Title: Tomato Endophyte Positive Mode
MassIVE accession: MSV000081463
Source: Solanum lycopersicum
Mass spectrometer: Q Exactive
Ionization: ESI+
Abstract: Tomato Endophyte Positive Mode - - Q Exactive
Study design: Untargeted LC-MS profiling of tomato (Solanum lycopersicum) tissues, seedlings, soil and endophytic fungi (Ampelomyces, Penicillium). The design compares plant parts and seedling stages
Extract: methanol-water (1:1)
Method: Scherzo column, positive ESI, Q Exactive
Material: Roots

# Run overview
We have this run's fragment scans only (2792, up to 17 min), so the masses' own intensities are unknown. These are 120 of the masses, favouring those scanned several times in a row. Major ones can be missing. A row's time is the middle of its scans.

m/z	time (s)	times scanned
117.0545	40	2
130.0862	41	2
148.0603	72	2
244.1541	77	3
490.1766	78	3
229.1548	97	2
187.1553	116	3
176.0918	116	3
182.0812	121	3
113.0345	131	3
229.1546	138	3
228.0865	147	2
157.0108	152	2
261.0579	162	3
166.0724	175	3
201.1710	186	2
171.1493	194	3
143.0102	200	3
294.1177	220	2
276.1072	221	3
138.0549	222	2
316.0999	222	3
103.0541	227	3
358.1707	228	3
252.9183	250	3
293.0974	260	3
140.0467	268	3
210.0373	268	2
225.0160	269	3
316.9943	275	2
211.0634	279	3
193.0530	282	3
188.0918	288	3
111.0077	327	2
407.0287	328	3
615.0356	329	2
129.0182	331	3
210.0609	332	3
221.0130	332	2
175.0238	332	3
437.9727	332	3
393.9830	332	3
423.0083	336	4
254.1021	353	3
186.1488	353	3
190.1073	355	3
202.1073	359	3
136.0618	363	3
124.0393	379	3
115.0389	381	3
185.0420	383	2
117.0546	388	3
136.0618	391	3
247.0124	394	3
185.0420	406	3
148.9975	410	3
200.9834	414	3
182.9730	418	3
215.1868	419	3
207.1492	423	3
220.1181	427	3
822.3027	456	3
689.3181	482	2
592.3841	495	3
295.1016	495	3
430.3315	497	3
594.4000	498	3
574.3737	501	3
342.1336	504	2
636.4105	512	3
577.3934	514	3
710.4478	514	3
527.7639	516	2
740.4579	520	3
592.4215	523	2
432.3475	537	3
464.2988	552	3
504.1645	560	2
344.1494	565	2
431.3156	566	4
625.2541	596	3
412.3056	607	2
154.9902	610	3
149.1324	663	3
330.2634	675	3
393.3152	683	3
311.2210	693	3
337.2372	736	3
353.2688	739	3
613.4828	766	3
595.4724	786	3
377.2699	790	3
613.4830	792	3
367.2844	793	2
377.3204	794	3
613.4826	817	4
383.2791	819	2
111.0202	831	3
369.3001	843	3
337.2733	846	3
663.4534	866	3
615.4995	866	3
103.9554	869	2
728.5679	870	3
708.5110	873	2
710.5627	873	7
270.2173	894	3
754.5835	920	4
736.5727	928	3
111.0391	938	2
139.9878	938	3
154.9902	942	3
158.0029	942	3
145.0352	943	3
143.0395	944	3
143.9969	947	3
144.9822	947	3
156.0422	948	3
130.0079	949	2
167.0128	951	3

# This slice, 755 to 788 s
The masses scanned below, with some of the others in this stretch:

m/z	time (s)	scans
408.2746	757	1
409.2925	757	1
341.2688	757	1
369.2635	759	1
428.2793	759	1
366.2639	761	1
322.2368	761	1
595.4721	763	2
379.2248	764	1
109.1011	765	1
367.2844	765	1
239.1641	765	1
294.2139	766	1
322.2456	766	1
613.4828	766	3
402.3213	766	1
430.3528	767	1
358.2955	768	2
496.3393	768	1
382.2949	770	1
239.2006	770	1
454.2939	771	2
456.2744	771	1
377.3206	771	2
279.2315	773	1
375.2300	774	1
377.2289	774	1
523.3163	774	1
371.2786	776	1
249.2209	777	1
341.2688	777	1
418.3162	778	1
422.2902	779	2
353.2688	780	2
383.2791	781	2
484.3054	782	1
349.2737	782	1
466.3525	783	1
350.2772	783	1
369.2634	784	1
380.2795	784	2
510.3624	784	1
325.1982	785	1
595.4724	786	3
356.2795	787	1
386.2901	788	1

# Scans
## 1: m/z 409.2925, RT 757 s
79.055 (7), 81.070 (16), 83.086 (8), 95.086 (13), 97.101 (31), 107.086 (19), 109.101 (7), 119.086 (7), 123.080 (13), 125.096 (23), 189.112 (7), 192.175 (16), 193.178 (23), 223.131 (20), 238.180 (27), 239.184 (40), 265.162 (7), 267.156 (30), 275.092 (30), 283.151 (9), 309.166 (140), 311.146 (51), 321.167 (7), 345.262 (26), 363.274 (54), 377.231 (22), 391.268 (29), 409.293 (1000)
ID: Ion formula probably C22H42NaO5+. Another ion of the same compound would help confirm this.

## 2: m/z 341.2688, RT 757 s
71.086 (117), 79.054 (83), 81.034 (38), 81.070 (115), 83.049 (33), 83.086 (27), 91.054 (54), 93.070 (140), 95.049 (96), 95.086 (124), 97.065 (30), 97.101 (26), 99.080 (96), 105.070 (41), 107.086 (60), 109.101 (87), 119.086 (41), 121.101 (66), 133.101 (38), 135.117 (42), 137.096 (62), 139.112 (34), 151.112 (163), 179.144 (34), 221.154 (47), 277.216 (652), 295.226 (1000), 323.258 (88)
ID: A weak lead: FA 18:2;O2 ethyl ester, C20H36O4, [M+H]+. Estimated probability 0.50.
Assigned peaks:
- 323.258: C20H35O3+ (H2O lost)
- 295.226: C18H31O3+ (C2H6O lost)
- 277.216: C18H29O2+
- 151.112: C10H15O+
- 137.096: C9H13O+
- 135.117: C10H15+
- 121.101: C9H13+
- 119.086: C9H11+
- 109.101: C8H13+
- 107.086: C8H11+
- 105.070: C8H9+
- 99.080: C6H11O+
- 95.086: C7H11+
- 95.049: C6H7O+
- 93.070: C7H9+
- 91.054: C7H7+
- 81.070: C6H9+
- 79.054: C6H7+
- 71.086: C5H11+

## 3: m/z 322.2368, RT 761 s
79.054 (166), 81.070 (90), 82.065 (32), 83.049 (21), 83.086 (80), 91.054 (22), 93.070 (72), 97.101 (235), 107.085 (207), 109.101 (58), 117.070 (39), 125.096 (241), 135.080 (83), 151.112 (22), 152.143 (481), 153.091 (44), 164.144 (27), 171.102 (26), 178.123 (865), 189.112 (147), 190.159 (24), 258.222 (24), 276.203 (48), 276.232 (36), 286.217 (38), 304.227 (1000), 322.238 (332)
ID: Likely formula C19H31NO3 ([M+H]+, ion C19H32NO3+). Estimated probability 0.99.
Assigned peaks:
- 322.238: C19H32NO3+ (precursor)
- 304.227: C19H30NO2+ (H2O lost)
- 178.123: C11H16NO+
- 153.091: C9H13O2+
- 152.143: C10H18N+
- 135.080: C9H11O+
- 125.096: C8H13O+
- 109.101: C8H13+
- 107.085: C8H11+
- 97.101: C7H13+
- 93.070: C7H9+
- 83.086: C6H11+
- 81.070: C6H9+
- 79.054: C6H7+

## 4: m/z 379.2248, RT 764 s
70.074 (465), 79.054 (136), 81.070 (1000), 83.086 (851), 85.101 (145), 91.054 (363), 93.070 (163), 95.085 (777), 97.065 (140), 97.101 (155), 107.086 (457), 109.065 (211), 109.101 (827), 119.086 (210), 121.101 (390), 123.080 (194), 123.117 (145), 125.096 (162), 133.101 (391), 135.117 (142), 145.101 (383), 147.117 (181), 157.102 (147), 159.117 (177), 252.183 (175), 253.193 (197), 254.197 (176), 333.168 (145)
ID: Candidate ion formulas, none certain: C25H31O3+ 0.11. Low-mass fragments fit 159.117 C12H15+, 157.102 C12H13+, 147.117 C11H15+, 145.101 C11H13+, 135.117 C10H15+, 133.101 C10H13+, 125.096 C8H13O+, 123.117 C9H15+, 123.080 C8H11O+, 121.101 C9H13+, 119.086 C9H11+, 109.101 C8H13+, 109.065 C7H9O+, 107.086 C8H11+, 97.101 C7H13+, 97.065 C6H9O+, 95.085 C7H11+, 93.070 C7H9+, 91.054 C7H7+, 85.101 C6H13+, 83.086 C6H11+, 81.070 C6H9+, 79.054 C6H7+. Often a marker: 91.054 (benzyl or tropylium); isomers are possible.

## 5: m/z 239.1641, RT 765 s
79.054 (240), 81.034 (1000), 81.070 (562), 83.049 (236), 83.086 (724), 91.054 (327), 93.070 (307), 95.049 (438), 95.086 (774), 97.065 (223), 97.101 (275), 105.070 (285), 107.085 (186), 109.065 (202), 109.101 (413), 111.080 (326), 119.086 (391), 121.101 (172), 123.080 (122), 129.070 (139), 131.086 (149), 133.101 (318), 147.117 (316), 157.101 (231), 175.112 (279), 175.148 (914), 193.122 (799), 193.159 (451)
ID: Likely formula C14H22O3 ([M+H]+, ion C14H23O3+). Estimated probability 0.97.
Assigned peaks:
- 193.159: C13H21O+ (CH2O2 lost)
- 193.122: C12H17O2+ (C2H6O lost)
- 175.148: C13H19+ (CH2O2 + H2O lost)
- 175.112: C12H15O+
- 157.101: C12H13+
- 147.117: C11H15+ (C3H8O3 lost)
- 133.101: C10H13+
- 131.086: C10H11+
- 129.070: C10H9+
- 123.080: C8H11O+
- 121.101: C9H13+
- 119.086: C9H11+
- 111.080: C7H11O+
- 109.101: C8H13+
- 109.065: C7H9O+
- 107.085: C8H11+
- 105.070: C8H9+
- 97.101: C7H13+
- 97.065: C6H9O+
- 95.086: C7H11+
- 95.049: C6H7O+
- 93.070: C7H9+
- 91.054: C7H7+
- 83.086: C6H11+
- 83.049: C5H7O+
- 81.070: C6H9+
- 81.034: C5H5O+
- 79.054: C6H7+
Structure candidates for C14H22O3 [M+H]+, most likely first:
- CCOC(=O)CCCCCCCc1ccco1 (in silico) (13%)
- ethyl 7-(2-oxocyclopent-3-en-1-yl)heptanoate, CCOC(=O)CCCCCCC1CC=CC1=O (3%)
- other (84%)

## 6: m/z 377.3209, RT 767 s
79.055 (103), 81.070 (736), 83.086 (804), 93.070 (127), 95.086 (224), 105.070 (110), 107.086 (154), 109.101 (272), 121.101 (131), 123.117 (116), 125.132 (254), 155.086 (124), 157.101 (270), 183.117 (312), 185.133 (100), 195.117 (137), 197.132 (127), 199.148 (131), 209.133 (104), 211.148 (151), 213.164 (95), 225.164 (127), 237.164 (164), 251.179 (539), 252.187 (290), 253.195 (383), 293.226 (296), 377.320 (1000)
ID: Ion formula C28H41+; adduct and structure open. Estimated probability 0.94.
Assigned peaks:
- 377.320: C28H41+ (precursor)
- 293.226: C22H29+ (C6H12 lost)
- 253.195: C19H25+
- 252.187: C19H24+•
- 251.179: C19H23+
- 237.164: C18H21+
- 225.164: C17H21+
- 213.164: C16H21+
- 211.148: C16H19+
- 209.133: C16H17+
- 199.148: C15H19+
- 197.132: C15H17+
- 195.117: C15H15+
- 185.133: C14H17+
- 183.117: C14H15+
- 157.101: C12H13+
- 155.086: C12H11+
- 125.132: C9H17+
- 123.117: C9H15+
- 121.101: C9H13+
- 109.101: C8H13+
- 107.086: C8H11+
- 105.070: C8H9+
- 95.086: C7H11+
- 93.070: C7H9+
- 83.086: C6H11+
- 81.070: C6H9+
- 79.055: C6H7+
Structure candidates, most likely first:
- CC(C)C(C)C=CC(C)C1CCC2C3=CC=C4C=CCCC4(C)C3=CCC21C as [M+H]+ (10%)
- 1alpha-hydroxyvitamin D2, C=C1C(=CC=C2CCCC3(C)C2CCC3C(C)C=CC(C)C(C)C)CC(O)CC1O as [M+H-2H2O]+ (3%)
- other (87%)

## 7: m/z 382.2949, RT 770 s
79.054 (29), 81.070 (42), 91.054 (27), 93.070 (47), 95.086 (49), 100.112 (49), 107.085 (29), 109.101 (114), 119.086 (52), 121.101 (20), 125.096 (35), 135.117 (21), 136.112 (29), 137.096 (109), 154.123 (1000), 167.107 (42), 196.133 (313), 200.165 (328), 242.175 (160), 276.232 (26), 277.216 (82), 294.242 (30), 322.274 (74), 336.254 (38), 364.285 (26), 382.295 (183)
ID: Ion formula C22H40NO4+; adduct and structure open. Estimated probability 0.99.
Assigned peaks:
- 382.295: C22H40NO4+ (precursor)
- 322.274: C20H36NO2+ (C2H4O2 lost)
- 277.216: C18H29O2+
- 242.175: C13H24NO3+
- 200.165: C11H22NO2+
- 196.133: C11H18NO2+
- 167.107: C10H15O2+
- 154.123: C9H16NO+
- 137.096: C9H13O+
- 119.086: C9H11+
- 109.101: C8H13+
- 100.112: C6H14N+
- 95.086: C7H11+
- 93.070: C7H9+
- 81.070: C6H9+

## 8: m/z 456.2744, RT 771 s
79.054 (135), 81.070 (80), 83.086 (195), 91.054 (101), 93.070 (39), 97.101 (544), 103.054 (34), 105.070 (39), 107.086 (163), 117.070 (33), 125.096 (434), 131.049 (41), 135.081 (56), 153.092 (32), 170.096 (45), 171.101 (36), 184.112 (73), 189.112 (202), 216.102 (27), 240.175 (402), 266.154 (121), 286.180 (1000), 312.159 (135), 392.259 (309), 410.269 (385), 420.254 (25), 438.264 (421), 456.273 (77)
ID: Ion formula C27H38NO5+; adduct and structure open. Estimated probability 1.00.
Assigned peaks:
- 456.273: C27H38NO5+ (precursor)
- 438.264: C27H36NO4+ (H2O lost)
- 410.269: C26H36NO3+ (CH2O2 lost)
- 392.259: C26H34NO2+ (CH2O2 + H2O lost)
- 312.159: C19H22NO3+
- 286.180: C18H24NO2+
- 266.154: C18H20NO+
- 240.175: C17H22N+
- 189.112: C9H17O4+
- 184.112: C13H14N+
- 170.096: C12H12N+
- 135.081: C9H11O+
- 131.049: C9H7O+
- 125.096: C8H13O+
- 107.086: C8H11+
- 97.101: C7H13+
- 91.054: C7H7+
- 83.086: C6H11+
- 81.070: C6H9+
- 79.054: C6H7+

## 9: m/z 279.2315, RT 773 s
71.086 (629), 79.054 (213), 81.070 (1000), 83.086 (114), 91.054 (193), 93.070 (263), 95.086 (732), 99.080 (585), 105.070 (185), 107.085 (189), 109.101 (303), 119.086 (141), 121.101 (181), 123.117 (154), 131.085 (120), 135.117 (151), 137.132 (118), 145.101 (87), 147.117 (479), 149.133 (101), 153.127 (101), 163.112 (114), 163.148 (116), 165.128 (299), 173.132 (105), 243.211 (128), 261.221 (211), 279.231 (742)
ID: Ion formula C18H31O2+; adduct and structure open. Estimated probability 1.00. Class: Fatty Acyls.
Assigned peaks:
- 279.231: C18H31O2+ (precursor)
- 261.221: C18H29O+ (H2O lost)
- 243.211: C18H27+ (2 H2O lost)
- 165.128: C11H17O+
- 163.148: C12H19+
- 163.112: C11H15O+
- 153.127: C10H17O+
- 149.133: C11H17+
- 147.117: C11H15+
- 145.101: C11H13+
- 137.132: C10H17+
- 135.117: C10H15+
- 131.085: C10H11+
- 123.117: C9H15+
- 121.101: C9H13+
- 119.086: C9H11+
- 109.101: C8H13+
- 107.085: C8H11+
- 105.070: C8H9+
- 99.080: C6H11O+
- 95.086: C7H11+
- 93.070: C7H9+
- 91.054: C7H7+
- 83.086: C6H11+
- 81.070: C6H9+
- 79.054: C6H7+
- 71.086: C5H11+

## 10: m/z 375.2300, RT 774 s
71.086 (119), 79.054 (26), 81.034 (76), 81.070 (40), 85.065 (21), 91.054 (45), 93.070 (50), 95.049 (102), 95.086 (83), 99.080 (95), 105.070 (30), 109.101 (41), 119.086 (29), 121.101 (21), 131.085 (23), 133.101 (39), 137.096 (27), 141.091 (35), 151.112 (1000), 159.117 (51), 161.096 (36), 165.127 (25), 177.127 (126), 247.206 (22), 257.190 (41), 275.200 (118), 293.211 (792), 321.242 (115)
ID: Low-mass fragments fit 159.117 C12H15+, 151.112 C10H15O+, 99.080 C6H11O+, 95.086 C7H11+, 95.049 C6H7O+, 93.070 C7H9+, 81.034 C5H5O+, 71.086 C5H11+.

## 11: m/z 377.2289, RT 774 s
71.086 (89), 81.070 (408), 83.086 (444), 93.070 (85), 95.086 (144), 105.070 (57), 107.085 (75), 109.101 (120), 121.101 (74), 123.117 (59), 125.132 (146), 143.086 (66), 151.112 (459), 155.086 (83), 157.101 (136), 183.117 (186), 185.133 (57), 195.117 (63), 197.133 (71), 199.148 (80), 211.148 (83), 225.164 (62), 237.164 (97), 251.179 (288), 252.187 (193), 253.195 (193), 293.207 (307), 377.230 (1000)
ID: Ion formula probably C20H34NaO5+. This scan alone may not settle the call. Estimated probability 0.74.
Assigned peaks:
- 377.230: C20H34NaO5+ (precursor)
- 253.195: C19H25+
- 252.187: C19H24+•
- 251.179: C19H23+
- 237.164: C18H21+
- 225.164: C17H21+
- 199.148: C15H19+
- 197.133: C15H17+
- 195.117: C15H15+
- 185.133: C14H17+
- 183.117: C14H15+
- 157.101: C12H13+
- 155.086: C12H11+
- 151.112: C10H15O+
- 143.086: C11H11+
- 125.132: C9H17+
- 123.117: C9H15+
- 121.101: C9H13+
- 109.101: C8H13+
- 107.085: C8H11+
- 105.070: C8H9+
- 95.086: C7H11+
- 93.070: C7H9+
- 83.086: C6H11+
- 81.070: C6H9+
- 71.086: C5H11+

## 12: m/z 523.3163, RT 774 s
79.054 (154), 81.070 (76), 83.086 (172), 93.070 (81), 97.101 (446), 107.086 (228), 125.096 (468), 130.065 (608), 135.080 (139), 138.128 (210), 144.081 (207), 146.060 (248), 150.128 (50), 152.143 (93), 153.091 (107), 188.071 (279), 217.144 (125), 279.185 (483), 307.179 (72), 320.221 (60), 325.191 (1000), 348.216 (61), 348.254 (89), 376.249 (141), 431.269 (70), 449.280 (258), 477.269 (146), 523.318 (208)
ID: Likely formula C31H42N2O5 ([M+H]+, ion C31H43N2O5+). Estimated probability 0.86.
Assigned peaks:
- 523.318: C31H43N2O5+ (precursor)
- 449.280: C28H37N2O3+ (C3H6O2 lost)
- 431.269: C28H35N2O2+ (C3H8O3 lost)
- 376.249: C22H34NO4+
- 348.254: C21H34NO3+
- 348.216: C20H30NO4+
- 325.191: C20H25N2O2+
- 320.221: C19H30NO3+
- 307.179: C20H23N2O+
- 279.185: C19H23N2+
- 217.144: C11H21O4+
- 188.071: C11H10NO2+
- 153.091: C9H13O2+
- 152.143: C10H18N+
- 150.128: C10H16N+
- 146.060: C9H8NO+
- 144.081: C10H10N+
- 138.128: C9H16N+
- 135.080: C9H11O+
- 130.065: C9H8N+
- 125.096: C8H13O+
- 107.086: C8H11+
- 97.101: C7H13+
- 93.070: C7H9+
- 83.086: C6H11+
- 81.070: C6H9+
- 79.054: C6H7+

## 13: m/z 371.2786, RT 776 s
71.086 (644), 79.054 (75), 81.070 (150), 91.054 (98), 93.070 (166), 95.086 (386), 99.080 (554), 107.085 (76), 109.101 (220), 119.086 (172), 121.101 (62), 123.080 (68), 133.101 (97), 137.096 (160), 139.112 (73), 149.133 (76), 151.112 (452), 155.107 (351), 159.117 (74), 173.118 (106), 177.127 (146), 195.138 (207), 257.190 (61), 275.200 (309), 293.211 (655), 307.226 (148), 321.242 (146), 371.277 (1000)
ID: Likely formula C21H38O5 ([M+H]+, ion C21H39O5+). Estimated probability 0.87.
Assigned peaks:
- 371.277: C21H39O5+ (precursor)
- 321.242: C20H33O3+
- 307.226: C19H31O3+
- 293.211: C18H29O3+
- 275.200: C18H27O2+
- 257.190: C18H25O+
- 195.138: C12H19O2+
- 177.127: C12H17O+
- 173.118: C9H17O3+
- 159.117: C12H15+
- 155.107: C9H15O2+
- 151.112: C10H15O+
- 149.133: C11H17+
- 139.112: C9H15O+
- 137.096: C9H13O+
- 133.101: C10H13+
- 123.080: C8H11O+
- 121.101: C9H13+
- 119.086: C9H11+
- 109.101: C8H13+
- 107.085: C8H11+
- 99.080: C6H11O+
- 95.086: C7H11+
- 93.070: C7H9+
- 91.054: C7H7+
- 81.070: C6H9+
- 79.054: C6H7+
- 71.086: C5H11+

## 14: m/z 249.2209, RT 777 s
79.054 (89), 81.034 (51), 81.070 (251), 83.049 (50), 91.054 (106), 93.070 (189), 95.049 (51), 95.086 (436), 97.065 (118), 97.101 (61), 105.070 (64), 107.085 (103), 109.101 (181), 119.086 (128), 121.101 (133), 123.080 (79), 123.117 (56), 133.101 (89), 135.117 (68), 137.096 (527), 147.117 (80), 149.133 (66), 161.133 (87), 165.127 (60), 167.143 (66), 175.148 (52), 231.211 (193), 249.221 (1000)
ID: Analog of b-Caryophyllene oxide (C=C1CCC2OC2(C)CCC2C1CC2(C)C); mass difference +28.0313, +C2H4. 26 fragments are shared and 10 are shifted. So [M+H]+ of C17H28O. Treat the relationship as a lead only.
Assigned peaks:
- 249.221: C17H29O+ (precursor)
- 231.211: C17H27+ (H2O lost)
- 175.148: C13H19+ (C4H10O lost)
- 167.143: C11H19O+ (C6H10 lost)
- 165.127: C11H17O+ (C6H12 lost)
- 161.133: C12H17+ (C5H12O lost)
- 149.133: C11H17+
- 147.117: C11H15+
- 137.096: C9H13O+
- 135.117: C10H15+
- 133.101: C10H13+
- 123.117: C9H15+
- 123.080: C8H11O+
- 121.101: C9H13+
- 119.086: C9H11+
- 109.101: C8H13+
- 107.085: C8H11+
- 105.070: C8H9+
- 97.101: C7H13+
- 97.065: C6H9O+
- 95.086: C7H11+
- 95.049: C6H7O+
- 93.070: C7H9+
- 91.054: C7H7+
- 83.049: C5H7O+
- 81.070: C6H9+
- 79.054: C6H7+

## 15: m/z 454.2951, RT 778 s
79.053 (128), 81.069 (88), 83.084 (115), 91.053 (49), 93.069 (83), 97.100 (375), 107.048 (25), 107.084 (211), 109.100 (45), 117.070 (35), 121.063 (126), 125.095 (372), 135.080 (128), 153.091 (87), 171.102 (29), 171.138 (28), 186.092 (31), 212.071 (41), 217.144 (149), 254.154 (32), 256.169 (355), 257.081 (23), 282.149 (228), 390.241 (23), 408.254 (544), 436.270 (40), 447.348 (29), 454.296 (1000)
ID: Losses from the precursor: C2H6O to 408.254. Low-mass fragments fit 171.138 C10H19O2+, 171.102 C9H15O3+, 135.080 C9H11O+, 117.070 C9H9+.

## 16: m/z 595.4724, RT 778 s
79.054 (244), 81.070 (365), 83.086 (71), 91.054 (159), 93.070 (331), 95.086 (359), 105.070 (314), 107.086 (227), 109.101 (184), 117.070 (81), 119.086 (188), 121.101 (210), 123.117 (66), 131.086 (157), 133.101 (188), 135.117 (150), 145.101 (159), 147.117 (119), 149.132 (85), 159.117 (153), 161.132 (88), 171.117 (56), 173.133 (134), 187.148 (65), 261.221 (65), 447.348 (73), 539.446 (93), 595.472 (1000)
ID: Ion formula C39H63O4+; adduct and structure open. Estimated probability 1.00.
Assigned peaks:
- 595.472: C39H63O4+ (precursor)
- 539.446: C36H59O3+ (C3H4O lost)
- 447.348: C28H47O4+
- 261.221: C18H29O+
- 187.148: C14H19+
- 173.133: C13H17+
- 171.117: C13H15+
- 161.132: C12H17+
- 159.117: C12H15+
- 149.132: C11H17+
- 147.117: C11H15+
- 145.101: C11H13+
- 135.117: C10H15+
- 133.101: C10H13+
- 131.086: C10H11+
- 123.117: C9H15+
- 121.101: C9H13+
- 119.086: C9H11+
- 117.070: C9H9+
- 109.101: C8H13+
- 107.086: C8H11+
- 105.070: C8H9+
- 95.086: C7H11+
- 93.070: C7H9+
- 91.054: C7H7+
- 83.086: C6H11+
- 81.070: C6H9+
- 79.054: C6H7+

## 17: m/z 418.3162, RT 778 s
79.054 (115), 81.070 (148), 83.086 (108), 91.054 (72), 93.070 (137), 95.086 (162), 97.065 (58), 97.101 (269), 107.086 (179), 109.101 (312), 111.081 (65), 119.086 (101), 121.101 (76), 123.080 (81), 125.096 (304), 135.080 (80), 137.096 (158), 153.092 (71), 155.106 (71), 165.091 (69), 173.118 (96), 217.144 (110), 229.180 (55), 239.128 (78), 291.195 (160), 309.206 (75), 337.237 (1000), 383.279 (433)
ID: Ion formula probably C22H44NO6+. Estimated probability 0.55.
Assigned peaks:
- 383.279: C22H39O5+ (H2O + NH3 lost)
- 337.237: C20H33O4+
- 229.180: C13H25O3+
- 217.144: C11H21O4+
- 173.118: C9H17O3+
- 165.091: C10H13O2+
- 155.106: C9H15O2+
- 153.092: C9H13O2+
- 137.096: C9H13O+
- 135.080: C9H11O+
- 125.096: C8H13O+
- 123.080: C8H11O+
- 121.101: C9H13+
- 119.086: C9H11+
- 111.081: C7H11O+
- 109.101: C8H13+
- 107.086: C8H11+
- 97.101: C7H13+
- 97.065: C6H9O+
- 95.086: C7H11+
- 93.070: C7H9+
- 91.054: C7H7+
- 83.086: C6H11+
- 81.070: C6H9+
- 79.054: C6H7+

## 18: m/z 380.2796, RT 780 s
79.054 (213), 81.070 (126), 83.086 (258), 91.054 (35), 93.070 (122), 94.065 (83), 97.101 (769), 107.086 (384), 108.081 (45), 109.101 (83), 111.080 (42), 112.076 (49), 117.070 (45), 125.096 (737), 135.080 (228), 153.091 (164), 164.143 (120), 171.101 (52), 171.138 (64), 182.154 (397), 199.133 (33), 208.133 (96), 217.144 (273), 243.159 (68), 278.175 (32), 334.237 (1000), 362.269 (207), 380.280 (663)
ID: Likely formula C22H37NO4 ([M+H]+, ion C22H38NO4+). Estimated probability 0.95.
Assigned peaks:
- 380.280: C22H38NO4+ (precursor)
- 362.269: C22H36NO3+ (H2O lost)
- 334.237: C20H32NO3+ (C2H6O lost)
- 243.159: C13H23O4+
- 217.144: C11H21O4+
- 208.133: C12H18NO2+
- 182.154: C11H20NO+
- 171.138: C10H19O2+
- 171.101: C9H15O3+
- 164.143: C11H18N+
- 153.091: C9H13O2+
- 135.080: C9H11O+
- 125.096: C8H13O+
- 117.070: C9H9+
- 112.076: C6H10NO+
- 111.080: C7H11O+
- 109.101: C8H13+
- 108.081: C7H10N+
- 107.086: C8H11+
- 97.101: C7H13+
- 94.065: C6H8N+
- 93.070: C7H9+
- 83.086: C6H11+
- 81.070: C6H9+
- 79.054: C6H7+

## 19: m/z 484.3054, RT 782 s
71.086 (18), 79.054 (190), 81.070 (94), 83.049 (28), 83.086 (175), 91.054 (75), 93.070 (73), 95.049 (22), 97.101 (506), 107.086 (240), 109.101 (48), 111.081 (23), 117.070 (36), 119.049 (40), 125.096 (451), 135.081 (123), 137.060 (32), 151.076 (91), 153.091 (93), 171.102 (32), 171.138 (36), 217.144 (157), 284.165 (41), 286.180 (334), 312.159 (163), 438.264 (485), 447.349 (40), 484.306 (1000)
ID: Likely formula C29H41NO5 ([M+H]+, ion C29H42NO5+). Estimated probability 0.93.
Assigned peaks:
- 484.306: C29H42NO5+ (precursor)
- 438.264: C27H36NO4+ (C2H6O lost)
- 312.159: C19H22NO3+
- 286.180: C18H24NO2+
- 284.165: C18H22NO2+
- 217.144: C11H21O4+
- 171.138: C10H19O2+
- 171.102: C9H15O3+
- 153.091: C9H13O2+
- 151.076: C9H11O2+
- 137.060: C8H9O2+
- 135.081: C9H11O+
- 125.096: C8H13O+
- 119.049: C8H7O+
- 117.070: C9H9+
- 111.081: C7H11O+
- 109.101: C8H13+
- 107.086: C8H11+
- 97.101: C7H13+
- 95.049: C6H7O+
- 93.070: C7H9+
- 91.054: C7H7+
- 83.086: C6H11+
- 83.049: C5H7O+
- 81.070: C6H9+
- 79.054: C6H7+

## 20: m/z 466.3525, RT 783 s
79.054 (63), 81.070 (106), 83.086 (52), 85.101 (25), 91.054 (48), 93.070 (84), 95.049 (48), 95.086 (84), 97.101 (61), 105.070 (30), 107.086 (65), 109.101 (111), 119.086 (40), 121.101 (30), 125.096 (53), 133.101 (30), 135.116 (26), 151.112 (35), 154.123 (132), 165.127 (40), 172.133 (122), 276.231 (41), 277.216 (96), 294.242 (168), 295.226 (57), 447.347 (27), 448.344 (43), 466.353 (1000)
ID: Ion formula probably C27H48NO5+. Estimated probability 0.50.
Assigned peaks:
- 466.353: C27H48NO5+ (precursor)
- 448.344: C27H46NO4+ (H2O lost)
- 295.226: C18H31O3+
- 294.242: C18H32NO2+
- 277.216: C18H29O2+
- 276.231: C18H30NO+
- 172.133: C9H18NO2+
- 165.127: C11H17O+
- 154.123: C9H16NO+
- 151.112: C10H15O+
- 135.116: C10H15+
- 133.101: C10H13+
- 125.096: C8H13O+
- 121.101: C9H13+
- 119.086: C9H11+
- 109.101: C8H13+
- 107.086: C8H11+
- 105.070: C8H9+
- 97.101: C7H13+
- 95.086: C7H11+
- 95.049: C6H7O+
- 93.070: C7H9+
- 91.054: C7H7+
- 85.101: C6H13+
- 83.086: C6H11+
- 81.070: C6H9+
- 79.054: C6H7+

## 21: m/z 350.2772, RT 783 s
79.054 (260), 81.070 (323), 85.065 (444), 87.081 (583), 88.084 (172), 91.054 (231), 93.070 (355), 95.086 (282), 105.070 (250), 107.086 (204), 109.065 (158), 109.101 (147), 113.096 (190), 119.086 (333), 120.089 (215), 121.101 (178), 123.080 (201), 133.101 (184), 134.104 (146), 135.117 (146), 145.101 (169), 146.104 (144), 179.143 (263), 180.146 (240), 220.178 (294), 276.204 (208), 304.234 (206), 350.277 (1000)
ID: Ion formula C22H37O3+; adduct and structure open. What was isolated is the M+1 isotope of that ion. Estimated probability 0.97.

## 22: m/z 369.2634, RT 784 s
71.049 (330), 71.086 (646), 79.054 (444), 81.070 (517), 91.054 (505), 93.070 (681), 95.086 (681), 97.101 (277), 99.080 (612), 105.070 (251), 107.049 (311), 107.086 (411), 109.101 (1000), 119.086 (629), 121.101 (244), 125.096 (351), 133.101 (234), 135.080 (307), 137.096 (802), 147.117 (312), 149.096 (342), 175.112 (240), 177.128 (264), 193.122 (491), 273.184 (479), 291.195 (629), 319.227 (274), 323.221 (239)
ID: Ion formula C21H37O5+; adduct and structure open. Estimated probability 0.99.
Assigned peaks:
- 323.221: C19H31O4+ (C2H6O lost)
- 319.227: C20H31O3+
- 291.195: C18H27O3+
- 273.184: C18H25O2+
- 193.122: C12H17O2+
- 177.128: C12H17O+
- 175.112: C12H15O+
- 149.096: C10H13O+
- 147.117: C11H15+
- 137.096: C9H13O+
- 135.080: C9H11O+
- 133.101: C10H13+
- 125.096: C8H13O+
- 121.101: C9H13+
- 119.086: C9H11+
- 109.101: C8H13+
- 107.086: C8H11+
- 107.049: C7H7O+
- 105.070: C8H9+
- 99.080: C6H11O+
- 97.101: C7H13+
- 95.086: C7H11+
- 93.070: C7H9+
- 91.054: C7H7+
- 81.070: C6H9+
- 79.054: C6H7+
- 71.086: C5H11+
- 71.049: C4H7O+

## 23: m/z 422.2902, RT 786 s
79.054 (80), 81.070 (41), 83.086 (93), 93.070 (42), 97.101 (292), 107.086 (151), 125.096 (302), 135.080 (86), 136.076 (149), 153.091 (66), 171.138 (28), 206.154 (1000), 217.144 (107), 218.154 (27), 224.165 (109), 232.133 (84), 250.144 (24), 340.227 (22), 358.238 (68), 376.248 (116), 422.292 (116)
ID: Ion formula C24H40NO5+; adduct and structure open. Estimated probability 0.92.
Assigned peaks:
- 422.292: C24H40NO5+ (precursor)
- 376.248: C22H34NO4+ (C2H6O lost)
- 358.238: C22H32NO3+
- 232.133: C14H18NO2+
- 224.165: C13H22NO2+
- 217.144: C11H21O4+
- 206.154: C13H20NO+
- 153.091: C9H13O2+
- 136.076: C8H10NO+
- 135.080: C9H11O+
- 125.096: C8H13O+
- 107.086: C8H11+
- 97.101: C7H13+
- 93.070: C7H9+
- 83.086: C6H11+
- 81.070: C6H9+
- 79.054: C6H7+

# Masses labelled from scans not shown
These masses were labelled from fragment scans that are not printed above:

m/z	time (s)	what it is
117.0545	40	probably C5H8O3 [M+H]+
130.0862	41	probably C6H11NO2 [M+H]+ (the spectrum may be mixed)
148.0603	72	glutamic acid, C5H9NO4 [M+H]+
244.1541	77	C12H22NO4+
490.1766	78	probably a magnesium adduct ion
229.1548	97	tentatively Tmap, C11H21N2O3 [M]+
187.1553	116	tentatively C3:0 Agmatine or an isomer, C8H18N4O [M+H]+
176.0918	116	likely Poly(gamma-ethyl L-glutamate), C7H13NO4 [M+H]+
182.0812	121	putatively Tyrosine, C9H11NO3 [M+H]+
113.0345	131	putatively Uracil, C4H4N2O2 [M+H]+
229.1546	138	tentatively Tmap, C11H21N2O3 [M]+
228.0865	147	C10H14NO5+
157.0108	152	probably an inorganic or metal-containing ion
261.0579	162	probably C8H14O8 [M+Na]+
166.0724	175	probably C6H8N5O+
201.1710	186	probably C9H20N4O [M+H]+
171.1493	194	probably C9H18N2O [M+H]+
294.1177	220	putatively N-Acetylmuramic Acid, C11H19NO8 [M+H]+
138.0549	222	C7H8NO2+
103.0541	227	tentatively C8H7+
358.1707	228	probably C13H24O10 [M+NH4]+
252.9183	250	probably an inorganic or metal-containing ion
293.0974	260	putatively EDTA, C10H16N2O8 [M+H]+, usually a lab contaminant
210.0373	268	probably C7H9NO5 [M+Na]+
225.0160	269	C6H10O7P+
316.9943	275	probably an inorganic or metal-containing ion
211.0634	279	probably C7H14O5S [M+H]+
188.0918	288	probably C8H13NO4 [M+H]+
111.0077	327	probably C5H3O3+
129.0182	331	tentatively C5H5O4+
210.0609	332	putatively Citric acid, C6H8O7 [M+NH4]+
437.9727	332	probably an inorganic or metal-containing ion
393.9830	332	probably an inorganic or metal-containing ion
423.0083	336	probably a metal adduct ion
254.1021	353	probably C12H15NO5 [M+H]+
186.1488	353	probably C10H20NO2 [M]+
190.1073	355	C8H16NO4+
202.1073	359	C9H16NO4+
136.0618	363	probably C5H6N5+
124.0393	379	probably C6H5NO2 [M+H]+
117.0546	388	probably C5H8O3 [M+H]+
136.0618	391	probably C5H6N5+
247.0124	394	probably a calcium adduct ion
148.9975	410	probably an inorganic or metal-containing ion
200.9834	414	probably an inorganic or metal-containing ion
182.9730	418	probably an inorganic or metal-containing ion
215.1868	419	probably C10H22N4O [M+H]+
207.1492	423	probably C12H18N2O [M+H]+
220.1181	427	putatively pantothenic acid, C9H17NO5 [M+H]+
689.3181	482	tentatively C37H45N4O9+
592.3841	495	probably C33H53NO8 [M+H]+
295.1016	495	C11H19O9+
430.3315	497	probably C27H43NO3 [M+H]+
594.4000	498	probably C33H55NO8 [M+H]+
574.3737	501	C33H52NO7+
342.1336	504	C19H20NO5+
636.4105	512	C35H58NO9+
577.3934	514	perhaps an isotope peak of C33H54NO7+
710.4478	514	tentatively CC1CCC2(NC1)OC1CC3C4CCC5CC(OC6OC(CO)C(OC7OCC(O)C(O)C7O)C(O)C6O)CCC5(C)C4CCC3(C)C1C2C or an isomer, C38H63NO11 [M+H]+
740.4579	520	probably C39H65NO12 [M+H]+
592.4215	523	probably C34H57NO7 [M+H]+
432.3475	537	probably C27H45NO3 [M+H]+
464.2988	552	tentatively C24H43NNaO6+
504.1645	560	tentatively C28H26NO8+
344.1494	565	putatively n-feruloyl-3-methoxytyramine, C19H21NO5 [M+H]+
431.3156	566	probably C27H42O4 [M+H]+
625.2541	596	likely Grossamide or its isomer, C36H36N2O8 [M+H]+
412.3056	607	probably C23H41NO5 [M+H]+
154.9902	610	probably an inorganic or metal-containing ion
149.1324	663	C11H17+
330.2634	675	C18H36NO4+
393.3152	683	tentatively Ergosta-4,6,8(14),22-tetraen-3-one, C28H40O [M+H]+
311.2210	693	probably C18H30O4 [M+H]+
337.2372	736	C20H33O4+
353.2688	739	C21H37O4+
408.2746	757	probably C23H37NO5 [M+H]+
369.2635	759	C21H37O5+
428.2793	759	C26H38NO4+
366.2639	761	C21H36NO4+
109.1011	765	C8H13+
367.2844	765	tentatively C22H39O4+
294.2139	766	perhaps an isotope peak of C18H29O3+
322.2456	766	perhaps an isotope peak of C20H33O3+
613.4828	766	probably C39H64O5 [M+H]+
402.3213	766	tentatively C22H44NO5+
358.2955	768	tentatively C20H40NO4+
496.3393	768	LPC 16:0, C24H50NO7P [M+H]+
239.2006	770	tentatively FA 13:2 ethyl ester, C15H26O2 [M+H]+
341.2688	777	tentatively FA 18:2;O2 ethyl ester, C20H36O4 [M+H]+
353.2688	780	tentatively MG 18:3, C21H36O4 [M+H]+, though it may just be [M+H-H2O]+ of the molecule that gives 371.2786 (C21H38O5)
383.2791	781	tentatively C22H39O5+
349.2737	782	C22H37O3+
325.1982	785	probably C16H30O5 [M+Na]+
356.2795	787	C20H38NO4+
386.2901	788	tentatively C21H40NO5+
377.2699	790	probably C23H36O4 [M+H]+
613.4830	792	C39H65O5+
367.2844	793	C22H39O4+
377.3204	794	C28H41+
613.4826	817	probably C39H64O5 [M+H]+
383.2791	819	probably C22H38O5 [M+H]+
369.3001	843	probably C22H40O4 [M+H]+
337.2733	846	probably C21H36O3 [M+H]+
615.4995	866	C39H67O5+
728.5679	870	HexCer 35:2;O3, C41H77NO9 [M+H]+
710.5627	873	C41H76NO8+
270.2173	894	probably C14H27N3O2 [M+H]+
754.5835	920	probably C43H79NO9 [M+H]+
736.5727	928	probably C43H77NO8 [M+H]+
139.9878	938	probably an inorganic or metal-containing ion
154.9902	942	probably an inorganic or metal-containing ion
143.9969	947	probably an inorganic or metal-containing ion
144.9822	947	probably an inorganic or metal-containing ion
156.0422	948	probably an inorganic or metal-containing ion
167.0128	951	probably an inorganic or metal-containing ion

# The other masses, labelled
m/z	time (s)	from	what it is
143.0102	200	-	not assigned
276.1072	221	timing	probably [M+H-H2O]+ of the molecule that gives 294.1177 (putatively N-Acetylmuramic Acid)
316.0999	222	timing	probably [M+Na]+ of the molecule that gives 294.1177 (putatively N-Acetylmuramic Acid)
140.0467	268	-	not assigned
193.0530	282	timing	probably [M+H-H2O]+ of the molecule that gives 211.0634 (C7H14O5S)
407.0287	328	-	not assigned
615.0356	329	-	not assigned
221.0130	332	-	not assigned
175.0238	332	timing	probably [M+H-H2O]+ of the molecule that gives 210.0609 (putatively Citric acid)
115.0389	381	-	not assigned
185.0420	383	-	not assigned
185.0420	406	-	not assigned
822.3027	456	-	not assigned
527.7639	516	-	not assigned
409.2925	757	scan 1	tentatively C22H42NaO5+
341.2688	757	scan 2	tentatively FA 18:2;O2 ethyl ester, C20H36O4 [M+H]+
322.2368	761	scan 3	probably C19H31NO3 [M+H]+
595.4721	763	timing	probably [M+H-H2O]+ of the molecule that gives 613.4828 (C39H64O5)
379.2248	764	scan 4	not assigned
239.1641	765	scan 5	probably C14H22O3 [M+H]+
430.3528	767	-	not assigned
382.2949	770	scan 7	C22H40NO4+
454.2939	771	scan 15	not assigned
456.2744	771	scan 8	C27H38NO5+
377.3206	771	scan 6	C28H41+
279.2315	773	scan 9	C18H31O2+
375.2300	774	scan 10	not assigned
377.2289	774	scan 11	tentatively C20H34NaO5+
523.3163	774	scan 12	probably C31H42N2O5 [M+H]+
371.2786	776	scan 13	probably C21H38O5 [M+H]+
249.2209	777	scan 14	probably C17H28O [M+H]+
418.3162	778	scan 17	tentatively C22H44NO6+
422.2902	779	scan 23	C24H40NO5+
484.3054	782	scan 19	probably C29H41NO5 [M+H]+
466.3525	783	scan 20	tentatively C27H48NO5+
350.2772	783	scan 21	perhaps an isotope peak of C22H37O3+
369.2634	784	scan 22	C21H37O5+
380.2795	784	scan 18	probably C22H37NO4 [M+H]+
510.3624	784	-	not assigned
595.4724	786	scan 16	C39H63O4+
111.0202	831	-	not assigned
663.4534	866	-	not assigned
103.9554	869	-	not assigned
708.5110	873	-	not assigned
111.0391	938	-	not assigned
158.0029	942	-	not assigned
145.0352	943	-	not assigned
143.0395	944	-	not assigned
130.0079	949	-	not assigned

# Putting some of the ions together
- At 220 s, 3 masses probably come from one molecule, putatively N-Acetylmuramic Acid (C11H19NO8): 294.1177 [M+H]+, 316.0999 [M+Na]+ and 276.1072 [M+H-H2O]+.
- At 279 s, 2 masses probably come from one molecule, C7H14O5S: 211.0634 [M+H]+ and 193.0530 [M+H-H2O]+.
- At 332 s, 2 masses probably come from one molecule, putatively Citric acid (C6H8O7): 210.0609 [M+NH4]+ and 175.0238 [M+H-H2O]+.
- At 766 s, 2 masses probably come from one molecule, C39H64O5: 613.4828 [M+H]+ and 595.4721 [M+H-H2O]+.